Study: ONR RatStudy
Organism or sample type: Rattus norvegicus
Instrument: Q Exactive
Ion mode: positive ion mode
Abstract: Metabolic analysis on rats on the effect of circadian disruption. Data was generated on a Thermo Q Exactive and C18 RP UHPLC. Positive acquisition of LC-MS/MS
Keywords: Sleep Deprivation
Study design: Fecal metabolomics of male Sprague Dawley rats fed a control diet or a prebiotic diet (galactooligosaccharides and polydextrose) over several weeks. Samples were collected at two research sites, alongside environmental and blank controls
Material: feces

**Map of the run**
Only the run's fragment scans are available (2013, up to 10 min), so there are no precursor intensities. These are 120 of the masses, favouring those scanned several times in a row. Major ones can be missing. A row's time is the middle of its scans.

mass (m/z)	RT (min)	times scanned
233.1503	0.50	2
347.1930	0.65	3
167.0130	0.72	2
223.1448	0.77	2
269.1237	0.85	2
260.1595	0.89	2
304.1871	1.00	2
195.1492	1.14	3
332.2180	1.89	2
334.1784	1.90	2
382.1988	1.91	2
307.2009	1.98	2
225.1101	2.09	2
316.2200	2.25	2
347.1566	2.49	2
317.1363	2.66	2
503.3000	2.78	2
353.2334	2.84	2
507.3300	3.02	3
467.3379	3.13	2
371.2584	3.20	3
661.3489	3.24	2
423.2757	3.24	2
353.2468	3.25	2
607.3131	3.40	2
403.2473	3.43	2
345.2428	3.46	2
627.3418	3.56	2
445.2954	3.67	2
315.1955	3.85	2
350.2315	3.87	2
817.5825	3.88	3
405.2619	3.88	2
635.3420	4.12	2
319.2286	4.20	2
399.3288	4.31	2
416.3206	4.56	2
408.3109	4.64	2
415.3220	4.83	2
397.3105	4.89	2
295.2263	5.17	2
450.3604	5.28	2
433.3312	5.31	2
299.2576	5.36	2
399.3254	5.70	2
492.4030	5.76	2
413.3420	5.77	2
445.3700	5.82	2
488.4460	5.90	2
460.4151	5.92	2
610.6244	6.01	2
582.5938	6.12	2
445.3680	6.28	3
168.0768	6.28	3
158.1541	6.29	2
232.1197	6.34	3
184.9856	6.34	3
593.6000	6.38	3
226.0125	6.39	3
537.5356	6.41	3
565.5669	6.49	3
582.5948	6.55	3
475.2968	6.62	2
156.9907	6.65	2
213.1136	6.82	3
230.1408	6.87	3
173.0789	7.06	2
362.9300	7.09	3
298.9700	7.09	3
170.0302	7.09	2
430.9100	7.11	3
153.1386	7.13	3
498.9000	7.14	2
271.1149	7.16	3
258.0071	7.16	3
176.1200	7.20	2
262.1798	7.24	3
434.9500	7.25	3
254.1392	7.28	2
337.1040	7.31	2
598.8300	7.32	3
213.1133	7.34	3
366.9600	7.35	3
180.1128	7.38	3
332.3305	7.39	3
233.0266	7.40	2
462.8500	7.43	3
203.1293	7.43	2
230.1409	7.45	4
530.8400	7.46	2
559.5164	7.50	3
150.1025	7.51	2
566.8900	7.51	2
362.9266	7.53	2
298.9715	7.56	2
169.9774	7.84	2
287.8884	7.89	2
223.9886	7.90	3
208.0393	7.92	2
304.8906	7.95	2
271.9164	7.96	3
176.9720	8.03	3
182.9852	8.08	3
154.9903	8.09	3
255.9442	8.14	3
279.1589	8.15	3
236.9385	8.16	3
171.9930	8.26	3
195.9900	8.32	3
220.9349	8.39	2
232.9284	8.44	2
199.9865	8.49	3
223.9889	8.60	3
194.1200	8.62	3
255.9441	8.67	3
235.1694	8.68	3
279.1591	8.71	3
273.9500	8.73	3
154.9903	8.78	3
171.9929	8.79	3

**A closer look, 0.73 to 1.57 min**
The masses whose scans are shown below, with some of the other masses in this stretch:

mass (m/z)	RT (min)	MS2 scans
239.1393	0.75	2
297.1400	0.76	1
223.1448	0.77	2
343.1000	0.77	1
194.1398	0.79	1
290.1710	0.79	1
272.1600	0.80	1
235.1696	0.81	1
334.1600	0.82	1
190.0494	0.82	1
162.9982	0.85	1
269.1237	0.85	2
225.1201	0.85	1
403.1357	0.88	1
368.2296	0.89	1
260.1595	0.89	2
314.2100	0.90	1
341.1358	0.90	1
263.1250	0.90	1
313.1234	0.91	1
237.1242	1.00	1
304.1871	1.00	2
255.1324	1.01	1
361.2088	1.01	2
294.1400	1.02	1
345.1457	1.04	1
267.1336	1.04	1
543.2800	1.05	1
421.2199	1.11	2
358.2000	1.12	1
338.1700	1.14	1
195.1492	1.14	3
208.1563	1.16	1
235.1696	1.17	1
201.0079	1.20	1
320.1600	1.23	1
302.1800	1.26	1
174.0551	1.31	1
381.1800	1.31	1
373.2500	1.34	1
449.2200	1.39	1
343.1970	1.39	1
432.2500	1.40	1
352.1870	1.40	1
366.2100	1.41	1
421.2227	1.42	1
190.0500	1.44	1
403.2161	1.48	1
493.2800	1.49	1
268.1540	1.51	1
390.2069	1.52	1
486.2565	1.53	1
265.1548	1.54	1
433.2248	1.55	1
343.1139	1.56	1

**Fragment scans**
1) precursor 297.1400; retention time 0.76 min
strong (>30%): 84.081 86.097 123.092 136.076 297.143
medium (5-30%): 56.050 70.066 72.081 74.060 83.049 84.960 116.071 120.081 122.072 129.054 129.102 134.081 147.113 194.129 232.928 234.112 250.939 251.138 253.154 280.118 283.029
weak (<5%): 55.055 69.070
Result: Fragments with one fitting formula: 134.081 C5H12NO3+, 123.092 C7H11N2+, 120.081 C8H10N+, 116.071 C5H10NO2+, 86.097 C5H12N+, 84.081 C5H10N+, 74.060 C3H8NO+, 72.081 C4H10N+, 70.066 C4H8N+, 69.070 C5H9+, 56.050 C3H6N+, 55.055 C4H7+. Often a marker: 120.081 (phenylalanine immonium), 86.097 (leucine or isoleucine immonium), 84.081 (lysine or pipecolate immonium); isomers are possible.

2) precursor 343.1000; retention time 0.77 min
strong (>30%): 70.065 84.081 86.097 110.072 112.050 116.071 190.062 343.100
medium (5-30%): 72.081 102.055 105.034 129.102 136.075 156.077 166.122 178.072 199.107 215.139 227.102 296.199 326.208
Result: Fragments with one fitting formula: 116.071 C5H10NO2+, 112.050 C4H6N3O+, 102.055 C4H8NO2+, 86.097 C5H12N+, 84.081 C5H10N+, 72.081 C4H10N+, 70.065 C4H8N+. Often a marker: 86.097 (leucine or isoleucine immonium), 84.081 (lysine or pipecolate immonium), 70.065 (proline immonium); isomers are possible. Formula candidates: C11H15N6O7+ 0.13.

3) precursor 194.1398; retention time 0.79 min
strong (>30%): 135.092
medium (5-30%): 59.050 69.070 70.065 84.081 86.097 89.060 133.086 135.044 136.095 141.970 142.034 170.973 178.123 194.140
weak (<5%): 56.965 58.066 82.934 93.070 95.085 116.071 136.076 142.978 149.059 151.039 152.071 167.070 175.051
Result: Best ion formula, uncertain: C9H16N5+.
Fragment ions: 69.070 C5H9+; 70.065 C4H8N+; 84.081 C5H10N+; 86.097 C5H12N+; 135.092 C8H11N2+; 194.140 C9H16N5+ (precursor)

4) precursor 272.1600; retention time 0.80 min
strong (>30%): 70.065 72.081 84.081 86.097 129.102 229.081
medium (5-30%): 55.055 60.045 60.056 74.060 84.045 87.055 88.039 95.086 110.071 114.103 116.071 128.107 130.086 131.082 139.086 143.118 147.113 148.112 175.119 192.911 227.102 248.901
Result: Likely formula C12H21N3O4 ([M+H]+, ion C12H22N3O4+).
Candidates for C12H21N3O4 [M+H]+, with the chance of each: Gly-Val-Pro, CC(C)C(NC(=O)CN)C(=O)N1CCCC1C(=O)O, p=0.08; CCC(C)C(NC(N)=O)C(=O)N1CCCC1C(=O)O (in silico), p=0.03; none of these, p=0.89
Fragment ions: 55.055 C4H7+; 60.045 C2H6NO+; 70.065 C4H8N+; 72.081 C4H10N+; 74.060 C3H8NO+; 84.045 C4H6NO+; 84.081 C5H10N+; 86.097 C5H12N+; 87.055 C3H7N2O+; 88.039 C3H6NO2+; 95.086 C7H11+; 110.071 C5H8N3+; 114.103 C5H12N3+; 116.071 C5H10NO2+; 128.107 C7H14NO+; 129.102 C6H13N2O+; 130.086 C6H12NO2+; 131.082 C5H11N2O2+; 139.086 C7H11N2O+; 143.118 C7H15N2O+; 147.113 C6H15N2O2+; 148.112 C10H14N+; 227.102 C10H15N2O4+

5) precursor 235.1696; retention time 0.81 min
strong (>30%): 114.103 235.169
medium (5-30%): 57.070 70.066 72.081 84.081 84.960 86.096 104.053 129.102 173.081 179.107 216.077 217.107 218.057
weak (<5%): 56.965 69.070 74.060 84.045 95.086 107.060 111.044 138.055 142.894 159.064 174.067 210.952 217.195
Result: Neutral losses: C4H8 to 179.107. Fragments with one fitting formula: 114.103 C5H12N3+, 111.044 C6H7O2+, 95.086 C7H11+, 86.096 C5H12N+, 84.081 C5H10N+, 72.081 C4H10N+, 70.066 C4H8N+, 69.070 C5H9+, 57.070 C4H9+. Often a marker: 86.096 (leucine or isoleucine immonium), 84.081 (lysine or pipecolate immonium), 70.066 (proline immonium); isomers are possible.

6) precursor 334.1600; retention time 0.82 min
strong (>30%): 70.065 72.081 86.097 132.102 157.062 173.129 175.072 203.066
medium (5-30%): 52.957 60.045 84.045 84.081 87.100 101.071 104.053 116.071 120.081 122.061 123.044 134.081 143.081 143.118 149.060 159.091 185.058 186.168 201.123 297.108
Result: [M+H]+ of C13H23N3O7; a weak lead is Ser-Asp-Ile, CCC(C)C(NC(=O)C(CC(=O)O)NC(=O)C(N)CO)C(=O)O or something close to it.
Candidates for C13H23N3O7 [M+H]+, with the chance of each: Ser-Asp-Ile, CCC(C)C(NC(=O)C(CC(=O)O)NC(=O)C(N)CO)C(=O)O, p=0.10; none of these, p=0.90
Fragment ions: 60.045 C2H6NO+; 70.065 C4H8N+; 72.081 C4H10N+; 84.045 C4H6NO+; 84.081 C5H10N+; 86.097 C5H12N+; 101.071 C4H9N2O+; 116.071 C5H10NO2+; 120.081 C8H10N+; 122.061 C7H8NO+; 123.044 C7H7O2+; 132.102 C6H14NO2+; 134.081 C5H12NO3+; 143.081 C6H11N2O2+; 143.118 C7H15N2O+; 149.060 C9H9O2+; 157.062 C6H9N2O3+; 159.091 C10H11N2+; 173.129 C8H17N2O2+; 175.072 C6H11N2O4+; 201.123 C9H17N2O3+; 203.066 C7H11N2O5+

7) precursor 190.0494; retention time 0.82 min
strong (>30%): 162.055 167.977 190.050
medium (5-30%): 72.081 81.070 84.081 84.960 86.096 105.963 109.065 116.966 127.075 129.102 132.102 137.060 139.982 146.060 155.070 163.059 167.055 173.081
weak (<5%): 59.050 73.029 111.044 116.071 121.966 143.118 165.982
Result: Tentatively Kynurenic acid, O=C(O)c1cc(=O)c2ccccc2[nH]1 (C10H7NO3, [M+H]+). Some main peaks are unassigned, so the spectrum may be mixed.

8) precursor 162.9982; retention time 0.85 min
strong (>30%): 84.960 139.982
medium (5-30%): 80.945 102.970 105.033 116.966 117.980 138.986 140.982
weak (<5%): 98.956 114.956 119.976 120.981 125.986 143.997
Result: Likely inorganic or metal-containing ion. A better scan would help confirm this.

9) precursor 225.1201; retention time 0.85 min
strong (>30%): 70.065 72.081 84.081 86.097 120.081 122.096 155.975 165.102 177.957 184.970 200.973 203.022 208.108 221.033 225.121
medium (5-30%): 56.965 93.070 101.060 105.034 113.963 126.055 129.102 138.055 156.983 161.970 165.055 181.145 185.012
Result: Best ion formula, uncertain: C9H18N2NaO3+. Another ion of the same compound would help confirm this.

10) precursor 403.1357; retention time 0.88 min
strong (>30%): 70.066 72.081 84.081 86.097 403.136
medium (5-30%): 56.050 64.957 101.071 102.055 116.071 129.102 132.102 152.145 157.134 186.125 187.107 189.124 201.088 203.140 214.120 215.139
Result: Fragments with one fitting formula: 129.102 C6H13N2O+, 116.071 C5H10NO2+, 102.055 C4H8NO2+, 101.071 C4H9N2O+, 86.097 C5H12N+, 84.081 C5H10N+, 72.081 C4H10N+, 70.066 C4H8N+, 56.050 C3H6N+. Often a marker: 86.097 (leucine or isoleucine immonium), 84.081 (lysine or pipecolate immonium), 70.066 (proline immonium); isomers are possible. Formula candidates: C16H23N2O10+ 0.30.

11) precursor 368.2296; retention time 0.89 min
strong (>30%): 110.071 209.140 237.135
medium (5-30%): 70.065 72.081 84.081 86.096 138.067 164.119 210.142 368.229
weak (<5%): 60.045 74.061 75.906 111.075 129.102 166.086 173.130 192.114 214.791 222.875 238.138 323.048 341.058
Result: Likely formula C17H29N5O4 ([M+H]+, ion C17H30N5O4+).
Candidates for C17H29N5O4 [M+H]+, with the chance of each: CCC(C)C(NC(=O)C(NC(=O)C(N)Cc1cnc[nH]1)C(C)C)C(=O)O, p=0.17; CC(C)CC(NC(=O)C(NC(=O)C(N)Cc1cnc[nH]1)C(C)C)C(=O)O, p=0.06; none of these, p=0.77
Fragment ions: 70.065 C4H8N+; 72.081 C4H10N+; 84.081 C5H10N+; 86.096 C5H12N+; 110.071 C5H8N3+; 129.102 C6H13N2O+; 138.067 C6H8N3O+; 164.119 C9H14N3+; 192.114 C10H14N3O+; 209.140 C10H17N4O+; 237.135 C11H17N4O2+; 368.229 C17H30N5O4+ (precursor)

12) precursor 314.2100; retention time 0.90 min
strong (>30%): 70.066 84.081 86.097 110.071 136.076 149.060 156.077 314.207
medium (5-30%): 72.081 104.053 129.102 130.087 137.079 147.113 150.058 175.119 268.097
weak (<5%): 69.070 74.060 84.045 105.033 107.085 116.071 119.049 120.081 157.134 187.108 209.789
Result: Best ion formula, uncertain: C15H28N3O4+.
Fragment ions: 70.066 C4H8N+; 72.081 C4H10N+; 74.060 C3H8NO+; 84.045 C4H6NO+; 84.081 C5H10N+; 86.097 C5H12N+; 110.071 C5H8N3+; 119.049 C8H7O+; 120.081 C8H10N+; 129.102 C6H13N2O+; 130.087 C6H12NO2+; 136.076 C8H10NO+; 147.113 C6H15N2O2+; 149.060 C9H9O2+; 156.077 C6H10N3O2+; 187.108 C8H15N2O3+; 314.207 C15H28N3O4+ (precursor)

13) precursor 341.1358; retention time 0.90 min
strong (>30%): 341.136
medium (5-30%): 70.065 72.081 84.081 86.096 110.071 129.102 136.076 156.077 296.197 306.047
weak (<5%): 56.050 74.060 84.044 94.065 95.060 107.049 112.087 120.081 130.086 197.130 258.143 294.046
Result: Fragments with one fitting formula: 156.077 C6H10N3O2+, 120.081 C8H10N+, 112.087 C5H10N3+, 95.060 C5H7N2+, 94.065 C6H8N+, 86.096 C5H12N+, 84.081 C5H10N+, 84.044 C4H6NO+, 74.060 C3H8NO+, 72.081 C4H10N+, 70.065 C4H8N+, 56.050 C3H6N+. Often a marker: 86.096 (leucine or isoleucine immonium), 84.081 (lysine or pipecolate immonium), 70.065 (proline immonium); isomers are possible.

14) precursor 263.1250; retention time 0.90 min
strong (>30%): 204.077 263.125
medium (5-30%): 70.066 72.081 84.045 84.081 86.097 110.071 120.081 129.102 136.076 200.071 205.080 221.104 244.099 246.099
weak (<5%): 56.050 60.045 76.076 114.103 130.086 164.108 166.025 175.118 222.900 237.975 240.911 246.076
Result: Neutral losses: NH3 to 246.099. Formula candidates: C11H15N6O2+ 0.68. If C11H15N6O2+: assigned ions: 246.099 C11H12N5O2+, 221.104 C10H13N4O2+, 204.077 C10H10N3O2+, 136.076 C8H10NO+, 120.081 C8H10N+, 110.071 C5H8N3+, 86.097 C5H12N+, 84.081 C5H10N+, 84.045 C4H6NO+, 76.076 C3H10NO+, 72.081 C4H10N+, 70.066 C4H8N+, 60.045 C2H6NO+.

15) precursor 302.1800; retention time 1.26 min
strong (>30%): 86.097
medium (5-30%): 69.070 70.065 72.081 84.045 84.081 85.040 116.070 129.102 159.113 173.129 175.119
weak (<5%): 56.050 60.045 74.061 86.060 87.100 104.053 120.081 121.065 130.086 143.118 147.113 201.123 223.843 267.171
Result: Fragments with one fitting formula: 86.097 C5H12N+, 85.040 C3H5N2O+, 84.081 C5H10N+, 84.045 C4H6NO+, 72.081 C4H10N+, 70.065 C4H8N+, 69.070 C5H9+. Often a marker: 86.097 (leucine or isoleucine immonium), 84.081 (lysine or pipecolate immonium), 70.065 (proline immonium); isomers are possible.

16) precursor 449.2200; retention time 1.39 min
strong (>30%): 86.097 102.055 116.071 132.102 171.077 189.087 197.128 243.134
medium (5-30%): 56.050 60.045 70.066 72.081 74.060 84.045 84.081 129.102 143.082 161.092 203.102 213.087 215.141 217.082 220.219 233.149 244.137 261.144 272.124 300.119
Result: Fragments with one fitting formula: 171.077 C7H11N2O3+, 161.092 C6H13N2O3+, 143.082 C6H11N2O2+, 132.102 C6H14NO2+, 116.071 C5H10NO2+, 102.055 C4H8NO2+, 86.097 C5H12N+, 84.081 C5H10N+, 84.045 C4H6NO+, 74.060 C3H8NO+, 72.081 C4H10N+, 70.066 C4H8N+, 60.045 C2H6NO+, 56.050 C3H6N+. Often a marker: 86.097 (leucine or isoleucine immonium), 84.045 (glutamate or glutamine fragment); isomers are possible.

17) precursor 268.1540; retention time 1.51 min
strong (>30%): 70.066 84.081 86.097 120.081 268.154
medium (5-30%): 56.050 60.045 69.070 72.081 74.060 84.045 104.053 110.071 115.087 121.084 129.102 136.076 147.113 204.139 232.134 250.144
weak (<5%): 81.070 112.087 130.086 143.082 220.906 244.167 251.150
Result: Best ion formula, uncertain: C14H22NO4+.
Fragment ions: 56.050 C3H6N+; 60.045 C2H6NO+; 69.070 C5H9+; 70.066 C4H8N+; 72.081 C4H10N+; 74.060 C3H8NO+; 84.045 C4H6NO+; 84.081 C5H10N+; 86.097 C5H12N+; 120.081 C8H10N+; 130.086 C6H12NO2+; 136.076 C8H10NO+; 204.139 C13H18NO+; 232.134 C14H18NO2+; 250.144 C14H20NO3+; 268.154 C14H22NO4+ (precursor)

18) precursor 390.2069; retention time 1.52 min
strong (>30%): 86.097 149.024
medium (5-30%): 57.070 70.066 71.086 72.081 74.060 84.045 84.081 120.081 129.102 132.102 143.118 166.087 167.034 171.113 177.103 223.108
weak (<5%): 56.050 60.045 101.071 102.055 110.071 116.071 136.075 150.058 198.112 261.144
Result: Fragments with one fitting formula: 132.102 C6H14NO2+, 120.081 C8H10N+, 86.097 C5H12N+, 84.081 C5H10N+, 84.045 C4H6NO+, 74.060 C3H8NO+, 72.081 C4H10N+, 71.086 C5H11+, 70.066 C4H8N+, 57.070 C4H9+. Often a marker: 120.081 (phenylalanine immonium), 86.097 (leucine or isoleucine immonium), 84.081 (lysine or pipecolate immonium); isomers are possible.

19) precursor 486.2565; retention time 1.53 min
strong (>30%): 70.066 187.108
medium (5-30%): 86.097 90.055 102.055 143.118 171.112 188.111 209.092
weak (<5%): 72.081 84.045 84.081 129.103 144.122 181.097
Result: Composition C21H36N5O8+; not identified further.
Fragment ions: 70.066 C4H8N+; 72.081 C4H10N+; 84.045 C4H6NO+; 86.097 C5H12N+; 90.055 C3H8NO2+; 102.055 C4H8NO2+; 129.103 C6H13N2O+; 143.118 C7H15N2O+; 171.112 C8H15N2O2+; 181.097 C9H13N2O2+; 187.108 C8H15N2O3+; 209.092 C10H13N2O3+

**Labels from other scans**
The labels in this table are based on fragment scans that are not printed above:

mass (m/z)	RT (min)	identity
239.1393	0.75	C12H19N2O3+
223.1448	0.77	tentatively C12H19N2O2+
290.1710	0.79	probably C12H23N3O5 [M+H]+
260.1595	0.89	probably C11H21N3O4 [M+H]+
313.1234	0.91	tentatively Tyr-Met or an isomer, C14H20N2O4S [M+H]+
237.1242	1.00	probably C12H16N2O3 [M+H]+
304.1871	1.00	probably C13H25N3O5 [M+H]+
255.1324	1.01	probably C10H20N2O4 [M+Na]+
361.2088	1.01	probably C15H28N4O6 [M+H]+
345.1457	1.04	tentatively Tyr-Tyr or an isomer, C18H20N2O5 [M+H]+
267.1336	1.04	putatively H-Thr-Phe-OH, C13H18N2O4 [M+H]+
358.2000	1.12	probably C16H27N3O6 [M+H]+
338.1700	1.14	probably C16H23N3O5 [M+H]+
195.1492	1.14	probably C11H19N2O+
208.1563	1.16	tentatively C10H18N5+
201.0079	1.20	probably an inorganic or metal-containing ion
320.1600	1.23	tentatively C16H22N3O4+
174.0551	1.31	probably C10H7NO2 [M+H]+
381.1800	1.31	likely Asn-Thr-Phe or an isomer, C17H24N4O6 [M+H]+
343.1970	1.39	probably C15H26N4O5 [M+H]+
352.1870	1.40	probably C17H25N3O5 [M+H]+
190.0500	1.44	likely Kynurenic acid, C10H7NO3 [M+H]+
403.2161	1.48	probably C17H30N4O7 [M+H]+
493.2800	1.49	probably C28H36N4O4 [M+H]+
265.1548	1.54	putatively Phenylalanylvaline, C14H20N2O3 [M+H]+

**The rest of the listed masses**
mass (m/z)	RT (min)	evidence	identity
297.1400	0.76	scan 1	unknown
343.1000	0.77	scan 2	unknown
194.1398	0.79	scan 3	tentatively C9H16N5+
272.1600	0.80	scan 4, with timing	probably [M+H-H2O]+ of the molecule that gives 290.1710 (C12H23N3O5)
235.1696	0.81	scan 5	unknown
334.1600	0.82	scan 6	tentatively Ser-Asp-Ile or an isomer, C13H23N3O7 [M+H]+
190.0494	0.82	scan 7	tentatively Kynurenic acid, C10H7NO3 [M+H]+ (the spectrum may be mixed)
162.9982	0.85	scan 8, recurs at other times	probably an inorganic or metal-containing ion (perhaps background, or a peak's tail)
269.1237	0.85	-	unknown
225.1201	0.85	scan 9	tentatively C9H18N2NaO3+
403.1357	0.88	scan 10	unknown
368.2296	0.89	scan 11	probably C17H29N5O4 [M+H]+
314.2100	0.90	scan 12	tentatively C15H28N3O4+
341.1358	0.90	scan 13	unknown
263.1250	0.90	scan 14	unknown
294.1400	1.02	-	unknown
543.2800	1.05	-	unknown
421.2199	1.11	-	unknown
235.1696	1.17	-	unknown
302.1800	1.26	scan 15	unknown
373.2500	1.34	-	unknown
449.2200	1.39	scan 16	unknown
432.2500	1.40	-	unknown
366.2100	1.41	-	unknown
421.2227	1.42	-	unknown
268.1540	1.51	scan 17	tentatively C14H22NO4+
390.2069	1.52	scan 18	unknown
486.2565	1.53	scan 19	C21H36N5O8+
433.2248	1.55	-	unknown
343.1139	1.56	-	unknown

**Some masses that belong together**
- At 0.79 min, 2 masses probably come from one molecule, C12H23N3O5: 290.1710 [M+H]+ and 272.1600 [M+H-H2O]+.